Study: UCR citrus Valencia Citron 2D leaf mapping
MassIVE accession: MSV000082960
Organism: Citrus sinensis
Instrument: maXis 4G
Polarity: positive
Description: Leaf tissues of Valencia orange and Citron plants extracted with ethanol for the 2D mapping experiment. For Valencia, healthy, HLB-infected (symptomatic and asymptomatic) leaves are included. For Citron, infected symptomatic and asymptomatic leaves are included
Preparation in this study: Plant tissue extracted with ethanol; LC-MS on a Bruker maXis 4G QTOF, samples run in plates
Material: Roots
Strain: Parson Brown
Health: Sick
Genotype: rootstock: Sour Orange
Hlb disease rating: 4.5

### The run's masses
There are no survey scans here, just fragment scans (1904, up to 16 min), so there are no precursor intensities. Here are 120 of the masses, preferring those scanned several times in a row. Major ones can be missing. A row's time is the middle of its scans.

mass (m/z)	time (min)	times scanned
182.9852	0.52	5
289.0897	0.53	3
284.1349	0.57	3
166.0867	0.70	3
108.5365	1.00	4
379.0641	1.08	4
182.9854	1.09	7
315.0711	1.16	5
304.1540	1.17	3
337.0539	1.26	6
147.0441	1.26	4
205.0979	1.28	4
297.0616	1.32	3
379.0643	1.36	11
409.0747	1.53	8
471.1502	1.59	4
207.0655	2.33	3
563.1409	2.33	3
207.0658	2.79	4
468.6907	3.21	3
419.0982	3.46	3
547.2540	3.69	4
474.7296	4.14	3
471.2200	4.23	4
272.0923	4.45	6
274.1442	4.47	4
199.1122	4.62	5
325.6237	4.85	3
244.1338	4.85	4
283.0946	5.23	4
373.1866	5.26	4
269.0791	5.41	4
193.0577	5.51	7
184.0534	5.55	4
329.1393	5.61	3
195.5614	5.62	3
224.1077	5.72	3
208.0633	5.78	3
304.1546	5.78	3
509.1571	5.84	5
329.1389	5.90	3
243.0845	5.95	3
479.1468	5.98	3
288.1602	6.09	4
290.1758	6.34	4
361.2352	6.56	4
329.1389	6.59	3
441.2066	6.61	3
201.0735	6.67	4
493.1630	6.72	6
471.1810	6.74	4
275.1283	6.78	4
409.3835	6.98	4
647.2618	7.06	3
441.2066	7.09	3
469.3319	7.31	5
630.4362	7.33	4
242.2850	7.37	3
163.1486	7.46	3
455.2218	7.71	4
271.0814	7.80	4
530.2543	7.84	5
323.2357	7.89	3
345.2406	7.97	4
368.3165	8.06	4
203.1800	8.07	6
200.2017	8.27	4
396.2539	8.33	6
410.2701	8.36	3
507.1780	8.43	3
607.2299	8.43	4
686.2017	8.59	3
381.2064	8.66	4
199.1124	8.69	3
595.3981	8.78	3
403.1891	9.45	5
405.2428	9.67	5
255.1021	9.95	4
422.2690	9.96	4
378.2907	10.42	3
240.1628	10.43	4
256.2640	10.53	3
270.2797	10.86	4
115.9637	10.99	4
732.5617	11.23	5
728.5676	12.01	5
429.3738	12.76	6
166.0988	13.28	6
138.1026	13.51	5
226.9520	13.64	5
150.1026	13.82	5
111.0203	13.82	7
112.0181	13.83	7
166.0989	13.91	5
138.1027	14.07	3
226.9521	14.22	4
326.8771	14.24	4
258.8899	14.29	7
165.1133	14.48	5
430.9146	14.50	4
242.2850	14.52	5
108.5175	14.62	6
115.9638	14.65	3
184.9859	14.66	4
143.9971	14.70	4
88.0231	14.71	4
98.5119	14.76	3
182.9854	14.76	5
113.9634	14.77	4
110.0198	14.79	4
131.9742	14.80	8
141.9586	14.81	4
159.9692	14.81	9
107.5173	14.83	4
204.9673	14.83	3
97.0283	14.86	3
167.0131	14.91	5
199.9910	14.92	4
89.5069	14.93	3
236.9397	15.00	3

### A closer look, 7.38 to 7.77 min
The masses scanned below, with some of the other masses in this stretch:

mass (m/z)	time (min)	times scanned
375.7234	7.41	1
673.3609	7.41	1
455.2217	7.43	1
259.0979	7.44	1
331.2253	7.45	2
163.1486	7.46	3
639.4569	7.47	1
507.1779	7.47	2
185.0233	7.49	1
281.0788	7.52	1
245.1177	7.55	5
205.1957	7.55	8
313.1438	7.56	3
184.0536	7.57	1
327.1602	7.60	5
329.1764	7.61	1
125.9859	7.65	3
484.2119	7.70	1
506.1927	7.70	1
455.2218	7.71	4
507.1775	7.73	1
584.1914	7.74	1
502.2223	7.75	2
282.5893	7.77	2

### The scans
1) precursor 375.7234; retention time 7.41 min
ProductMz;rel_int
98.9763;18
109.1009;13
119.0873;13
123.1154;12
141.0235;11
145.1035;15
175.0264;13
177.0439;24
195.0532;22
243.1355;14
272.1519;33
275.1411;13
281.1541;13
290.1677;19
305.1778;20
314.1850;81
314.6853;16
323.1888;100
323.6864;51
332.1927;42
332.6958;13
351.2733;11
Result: No confident match or formula.

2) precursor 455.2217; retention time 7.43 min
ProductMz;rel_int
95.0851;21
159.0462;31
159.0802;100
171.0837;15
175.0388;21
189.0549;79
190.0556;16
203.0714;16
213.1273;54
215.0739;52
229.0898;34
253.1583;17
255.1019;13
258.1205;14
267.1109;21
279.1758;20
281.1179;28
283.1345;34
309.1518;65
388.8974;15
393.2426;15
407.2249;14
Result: Formula candidates: C22H35N2O6S+ 0.09.

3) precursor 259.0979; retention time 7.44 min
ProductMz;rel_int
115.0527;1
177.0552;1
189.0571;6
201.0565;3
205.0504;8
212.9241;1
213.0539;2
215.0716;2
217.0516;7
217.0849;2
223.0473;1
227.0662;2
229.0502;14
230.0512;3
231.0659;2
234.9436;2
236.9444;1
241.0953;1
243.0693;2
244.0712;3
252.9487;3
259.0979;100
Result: Ion formula C15H15O4+; adduct and structure open. A better scan would help confirm this.
Annotated peaks:
177.0552 C10H9O3+ (C5H6O lost)
201.0565 C12H9O3+ (C3H6O lost)
205.0504 C11H9O4+ (C4H6 lost)
213.0539 C13H9O3+ (C2H6O lost)
215.0716 C13H11O3+ (C2H4O lost)
217.0849 C13H13O3+ (C2H2O lost)
229.0502 C13H9O4+ (C2H6 lost)
231.0659 C13H11O4+ (C2H4 lost)
259.0979 C15H15O4+ (precursor)
Possible structures for C15H14O4 [M+H]+ (probability):
5-Methoxyseselin, COc1cc2c(c3oc(=O)ccc13)C=CC(C)(C)O2, p=6%
Alloxanthoxyletin, COc1cc2oc(=O)ccc2c2c1C=CC(C)(C)O2, p=4%
not listed, p=90%

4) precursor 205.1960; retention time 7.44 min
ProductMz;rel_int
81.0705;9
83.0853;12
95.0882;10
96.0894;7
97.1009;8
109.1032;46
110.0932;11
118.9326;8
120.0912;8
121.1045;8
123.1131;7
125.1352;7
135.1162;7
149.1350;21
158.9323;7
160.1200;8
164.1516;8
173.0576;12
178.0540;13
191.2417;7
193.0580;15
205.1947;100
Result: Ion formula probably C15H25+.

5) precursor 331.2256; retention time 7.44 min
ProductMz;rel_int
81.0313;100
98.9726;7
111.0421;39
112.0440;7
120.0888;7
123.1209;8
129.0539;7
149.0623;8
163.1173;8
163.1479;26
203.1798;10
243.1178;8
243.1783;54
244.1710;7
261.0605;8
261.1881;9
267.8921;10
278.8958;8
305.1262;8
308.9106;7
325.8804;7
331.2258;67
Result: Ion formula probably C21H31O3+. A better scan would help confirm this. Much of the strong signal is not assigned to this ion.

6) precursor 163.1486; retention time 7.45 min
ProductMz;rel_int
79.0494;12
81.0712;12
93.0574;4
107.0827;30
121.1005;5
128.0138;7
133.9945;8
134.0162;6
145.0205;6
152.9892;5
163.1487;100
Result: Ion formula probably C12H19+.

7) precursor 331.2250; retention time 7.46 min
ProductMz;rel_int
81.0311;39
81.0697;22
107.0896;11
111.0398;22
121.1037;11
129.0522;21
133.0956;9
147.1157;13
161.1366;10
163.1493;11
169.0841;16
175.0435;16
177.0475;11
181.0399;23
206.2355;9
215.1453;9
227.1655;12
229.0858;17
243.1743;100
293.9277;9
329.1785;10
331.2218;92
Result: Ion formula probably C19H32NaO3+. Class: Prenol lipids. A better scan would help confirm this.
Annotated peaks:
81.0311 C3H6NaO+
81.0697 C6H9+
129.0522 C4H10NaO3+
163.1493 C12H19+ (C7H13NaO3 lost)
169.0841 C7H14NaO3+ (C12H18 lost)
227.1655 C13H23O3+ (C6H9Na lost)
243.1743 C17H23O+
331.2218 C19H32NaO3+ (precursor)
Possible structures for C19H32O3 [M+Na]+ (probability):
CC1=CC2C(CC1OC(=O)C(C)C)C(C)CCC2C(C)(C)O, p=14%
not listed, p=86%

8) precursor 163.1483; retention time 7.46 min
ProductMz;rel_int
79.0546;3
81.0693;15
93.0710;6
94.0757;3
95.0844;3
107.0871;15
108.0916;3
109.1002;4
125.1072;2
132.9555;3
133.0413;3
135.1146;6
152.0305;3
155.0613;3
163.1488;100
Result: Ion formula C12H19+; adduct and structure open. A better scan would help confirm this.

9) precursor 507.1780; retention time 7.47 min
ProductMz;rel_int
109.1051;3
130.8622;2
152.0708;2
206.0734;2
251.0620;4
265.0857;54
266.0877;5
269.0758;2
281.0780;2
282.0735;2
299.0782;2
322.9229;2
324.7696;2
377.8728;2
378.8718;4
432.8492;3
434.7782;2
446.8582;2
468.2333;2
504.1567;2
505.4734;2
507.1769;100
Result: Ion formula probably C30H28NaO6+. A better scan would help confirm this.

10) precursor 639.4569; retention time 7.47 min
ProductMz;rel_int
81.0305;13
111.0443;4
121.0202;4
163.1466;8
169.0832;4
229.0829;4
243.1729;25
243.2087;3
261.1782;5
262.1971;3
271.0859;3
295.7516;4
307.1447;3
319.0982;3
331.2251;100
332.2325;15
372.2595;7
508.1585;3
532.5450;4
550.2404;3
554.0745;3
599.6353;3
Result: Ion formula probably C38H64NaO6+.
Annotated peaks:
81.0305 C3H6NaO+

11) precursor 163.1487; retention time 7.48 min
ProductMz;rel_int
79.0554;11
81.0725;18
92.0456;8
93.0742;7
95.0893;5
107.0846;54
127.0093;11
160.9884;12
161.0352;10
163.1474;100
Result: Ion formula C12H19+; adduct and structure open. A better scan would help confirm this.
Annotated peaks:
79.0554 C6H7+ (C6H12 lost)
107.0846 C8H11+ (C4H8 lost)
163.1474 C12H19+ (precursor)

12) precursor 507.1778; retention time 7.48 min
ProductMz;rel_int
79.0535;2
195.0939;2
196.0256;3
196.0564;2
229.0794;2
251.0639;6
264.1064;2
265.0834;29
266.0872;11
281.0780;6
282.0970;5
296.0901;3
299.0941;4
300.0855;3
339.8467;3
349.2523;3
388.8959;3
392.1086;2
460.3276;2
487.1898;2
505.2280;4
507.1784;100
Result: Ion formula probably C30H28NaO6+. A better scan would help confirm this.
Annotated peaks:
79.0535 C6H7+
265.0834 C15H14NaO3+
281.0780 C15H14NaO4+
299.0941 C17H15O5+
507.1784 C30H28NaO6+ (precursor)

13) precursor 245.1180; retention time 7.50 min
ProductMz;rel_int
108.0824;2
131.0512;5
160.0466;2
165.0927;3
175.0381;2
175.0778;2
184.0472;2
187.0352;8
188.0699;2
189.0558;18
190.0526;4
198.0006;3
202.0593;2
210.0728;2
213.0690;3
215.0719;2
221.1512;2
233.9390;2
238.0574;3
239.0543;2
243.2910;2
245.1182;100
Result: [M+H]+ of C15H16O3; a weak lead is Osthole, COc1ccc2ccc(=O)oc2c1CC=C(C)C or something close to it.

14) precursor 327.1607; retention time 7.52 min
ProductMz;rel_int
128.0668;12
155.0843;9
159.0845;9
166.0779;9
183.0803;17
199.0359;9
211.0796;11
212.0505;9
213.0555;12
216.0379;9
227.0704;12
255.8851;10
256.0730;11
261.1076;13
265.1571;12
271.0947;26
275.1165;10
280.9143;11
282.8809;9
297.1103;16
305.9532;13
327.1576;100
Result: Ion formula probably C20H23O4+.

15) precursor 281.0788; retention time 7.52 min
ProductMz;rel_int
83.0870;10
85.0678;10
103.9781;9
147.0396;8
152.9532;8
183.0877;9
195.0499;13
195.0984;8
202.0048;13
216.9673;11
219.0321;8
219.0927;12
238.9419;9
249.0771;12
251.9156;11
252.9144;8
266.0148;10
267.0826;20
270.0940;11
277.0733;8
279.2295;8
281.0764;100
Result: Ion formula C15H14NaO4+; adduct and structure open. Another ion of the same compound would help confirm this. Much of the strong signal is not assigned to this ion.

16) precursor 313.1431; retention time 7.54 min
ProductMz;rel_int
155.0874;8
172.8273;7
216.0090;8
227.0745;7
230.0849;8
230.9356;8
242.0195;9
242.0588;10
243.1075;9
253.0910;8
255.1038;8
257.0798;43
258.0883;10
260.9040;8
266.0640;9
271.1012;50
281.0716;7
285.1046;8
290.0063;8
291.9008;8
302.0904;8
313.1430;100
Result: Ion formula probably C19H21O4+.

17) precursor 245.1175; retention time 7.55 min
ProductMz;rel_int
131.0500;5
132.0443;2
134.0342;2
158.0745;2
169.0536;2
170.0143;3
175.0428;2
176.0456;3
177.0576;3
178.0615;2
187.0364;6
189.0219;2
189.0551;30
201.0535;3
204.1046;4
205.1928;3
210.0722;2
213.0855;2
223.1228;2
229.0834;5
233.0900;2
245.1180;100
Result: Ion C15H17O3+, likely [M+H]+ of C15H16O3; structure open. Class: Coumarins and derivatives.
Annotated peaks:
131.0500 C9H7O+ (C6H10O2 lost)
189.0551 C11H9O3+ (C4H8 lost)
201.0535 C12H9O3+ (C3H8 lost)
245.1180 C15H17O3+ (precursor)
Possible structures for C15H16O3 [M+H]+ (probability):
Osthole, COc1ccc2ccc(=O)oc2c1CC=C(C)C, p=25%
7-methoxy-8-pent-2-enylchromen-2-one, CCC=CCc1c(OC)ccc2ccc(=O)oc12, p=8%
not listed, p=67%

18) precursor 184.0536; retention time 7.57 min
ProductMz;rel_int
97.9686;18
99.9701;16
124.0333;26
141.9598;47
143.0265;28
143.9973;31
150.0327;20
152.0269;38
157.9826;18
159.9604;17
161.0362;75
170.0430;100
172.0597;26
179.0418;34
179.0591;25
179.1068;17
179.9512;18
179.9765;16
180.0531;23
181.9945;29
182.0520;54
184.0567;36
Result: Mass differences fit CH4O to 152.0269, C2H4O2 to 124.0333.

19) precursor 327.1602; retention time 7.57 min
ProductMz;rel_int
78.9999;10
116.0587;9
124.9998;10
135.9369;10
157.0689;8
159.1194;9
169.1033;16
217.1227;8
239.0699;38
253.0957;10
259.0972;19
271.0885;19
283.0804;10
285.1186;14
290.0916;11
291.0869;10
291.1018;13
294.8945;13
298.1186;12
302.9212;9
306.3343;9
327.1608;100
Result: Ion formula probably C20H23O4+.

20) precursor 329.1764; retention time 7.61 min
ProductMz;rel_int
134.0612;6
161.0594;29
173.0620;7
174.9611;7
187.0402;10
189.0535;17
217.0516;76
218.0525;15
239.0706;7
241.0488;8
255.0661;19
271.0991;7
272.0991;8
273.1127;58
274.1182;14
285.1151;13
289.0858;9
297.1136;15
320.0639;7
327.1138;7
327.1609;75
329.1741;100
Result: Ion formula probably C20H25O4+. A better scan would help confirm this.

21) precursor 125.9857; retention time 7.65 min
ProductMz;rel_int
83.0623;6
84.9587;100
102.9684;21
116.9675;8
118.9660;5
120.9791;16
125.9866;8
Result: Reads as calcium adduct ion (CaC3H4NO2+).

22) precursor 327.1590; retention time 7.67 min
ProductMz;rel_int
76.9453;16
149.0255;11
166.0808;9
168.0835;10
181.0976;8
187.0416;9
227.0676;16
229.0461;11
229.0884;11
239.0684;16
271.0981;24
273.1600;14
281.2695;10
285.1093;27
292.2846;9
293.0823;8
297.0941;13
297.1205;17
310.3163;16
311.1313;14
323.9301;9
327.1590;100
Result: Ion formula probably C20H23O4+. Much of the strong signal is not assigned to this ion.

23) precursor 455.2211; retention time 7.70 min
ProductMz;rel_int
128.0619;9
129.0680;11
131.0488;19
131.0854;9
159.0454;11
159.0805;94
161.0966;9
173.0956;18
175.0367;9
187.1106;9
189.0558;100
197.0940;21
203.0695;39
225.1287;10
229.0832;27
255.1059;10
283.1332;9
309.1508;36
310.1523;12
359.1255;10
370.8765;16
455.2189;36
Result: Low-mass fragments fit 131.0854 C10H11+. Formula candidates: C22H35N2O6S+ 0.11.

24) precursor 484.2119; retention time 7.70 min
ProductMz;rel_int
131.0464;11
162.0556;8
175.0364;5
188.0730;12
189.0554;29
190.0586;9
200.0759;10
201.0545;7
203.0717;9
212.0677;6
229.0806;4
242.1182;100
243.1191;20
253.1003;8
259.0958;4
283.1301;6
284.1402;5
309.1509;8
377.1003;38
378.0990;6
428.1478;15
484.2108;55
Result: Ion formula probably C30H30NO5+.
Annotated peaks:
162.0556 C9H8NO2+
189.0554 C11H9O3+
201.0545 C12H9O3+
203.0717 C12H11O3+
242.1182 C15H16NO2+
253.1003 C20H13+
259.0958 C15H15O4+
428.1478 C26H22NO5+ (C4H8 lost)
484.2108 C30H30NO5+ (precursor)

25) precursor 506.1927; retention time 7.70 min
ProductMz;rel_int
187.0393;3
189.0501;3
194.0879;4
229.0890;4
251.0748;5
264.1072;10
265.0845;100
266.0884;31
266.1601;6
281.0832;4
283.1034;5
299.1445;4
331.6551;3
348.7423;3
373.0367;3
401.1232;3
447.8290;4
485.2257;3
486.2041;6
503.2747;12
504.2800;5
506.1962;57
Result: Ion formula probably C30H29NNaO5+. Another ion of the same compound would help confirm this.
Annotated peaks:
299.1445 C22H19O+
506.1962 C30H29NNaO5+ (precursor)

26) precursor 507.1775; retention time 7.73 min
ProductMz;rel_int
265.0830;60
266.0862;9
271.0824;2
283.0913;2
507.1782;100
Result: Ion formula probably C30H28NaO6+.
Annotated peaks:
265.0830 C15H14NaO3+
507.1782 C30H28NaO6+ (precursor)

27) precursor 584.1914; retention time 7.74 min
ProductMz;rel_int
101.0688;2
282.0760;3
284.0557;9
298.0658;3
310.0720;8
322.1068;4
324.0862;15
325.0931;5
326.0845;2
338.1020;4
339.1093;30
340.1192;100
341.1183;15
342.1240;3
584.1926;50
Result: [M+H]+ of C33H29NO9; a weak lead is Cn1c2c(OC3c4c(ccc5ccc(=O)oc45)OC(C)(C)C3O)c(O)ccc2c(=O)c2c(O)cc3c(c21)C=CC(C)(C)O3 or something close to it.
Annotated peaks:
284.0557 C15H10NO5+
310.0720 C17H12NO5+
322.1068 C19H16NO4+
324.0862 C18H14NO5+
325.0931 C15H17O8+
339.1093 C16H19O8+
340.1192 C19H18NO5+
341.1183 C23H17O3+
584.1926 C33H30NO9+ (precursor)
Possible structures for C33H29NO9 [M+H]+ (probability):
Cn1c2c(OC3c4c(ccc5ccc(=O)oc45)OC(C)(C)C3O)c(O)ccc2c(=O)c2c(O)cc3c(c21)C=CC(C)(C)O3, p=41%
not listed, p=59%

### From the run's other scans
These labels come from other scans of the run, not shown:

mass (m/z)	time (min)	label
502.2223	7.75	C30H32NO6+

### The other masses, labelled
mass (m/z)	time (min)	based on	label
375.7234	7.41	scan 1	unassigned
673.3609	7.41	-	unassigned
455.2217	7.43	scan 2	unassigned
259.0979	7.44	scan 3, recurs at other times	probably C15H15O4+ (perhaps background, or a peak's tail)
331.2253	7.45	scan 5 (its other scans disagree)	tentatively C21H31O3+ (the spectrum may be mixed)
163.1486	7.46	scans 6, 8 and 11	tentatively C12H19+
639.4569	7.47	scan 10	tentatively C38H64NaO6+
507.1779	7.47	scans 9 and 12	tentatively C30H28NaO6+
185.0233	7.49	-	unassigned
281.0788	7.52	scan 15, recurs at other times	probably C15H14NaO4+ (the spectrum may be mixed) (perhaps background, or a peak's tail)
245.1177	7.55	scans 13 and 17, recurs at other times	tentatively Osthole or an isomer, C15H16O3 [M+H]+ (perhaps background, or a peak's tail)
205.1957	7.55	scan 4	tentatively C15H25+
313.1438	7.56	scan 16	tentatively C19H21O4+
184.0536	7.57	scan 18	unassigned
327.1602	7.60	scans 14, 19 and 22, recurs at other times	tentatively C20H23O4+ (perhaps background, or a peak's tail)
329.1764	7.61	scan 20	tentatively C20H25O4+
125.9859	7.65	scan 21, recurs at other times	probably a calcium adduct ion (perhaps background, or a peak's tail)
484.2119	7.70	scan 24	tentatively C30H30NO5+
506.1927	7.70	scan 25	tentatively C30H29NNaO5+
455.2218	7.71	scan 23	unassigned
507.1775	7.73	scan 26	tentatively C30H28NaO6+
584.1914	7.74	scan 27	tentatively Cn1c2c(OC3c4c(ccc5ccc(=O)oc45)OC(C)(C)C3O)c(O)ccc2c(=O)c2c(O)cc3c(c21)C=CC(C)(C)O3 or an isomer, C33H29NO9 [M+H]+
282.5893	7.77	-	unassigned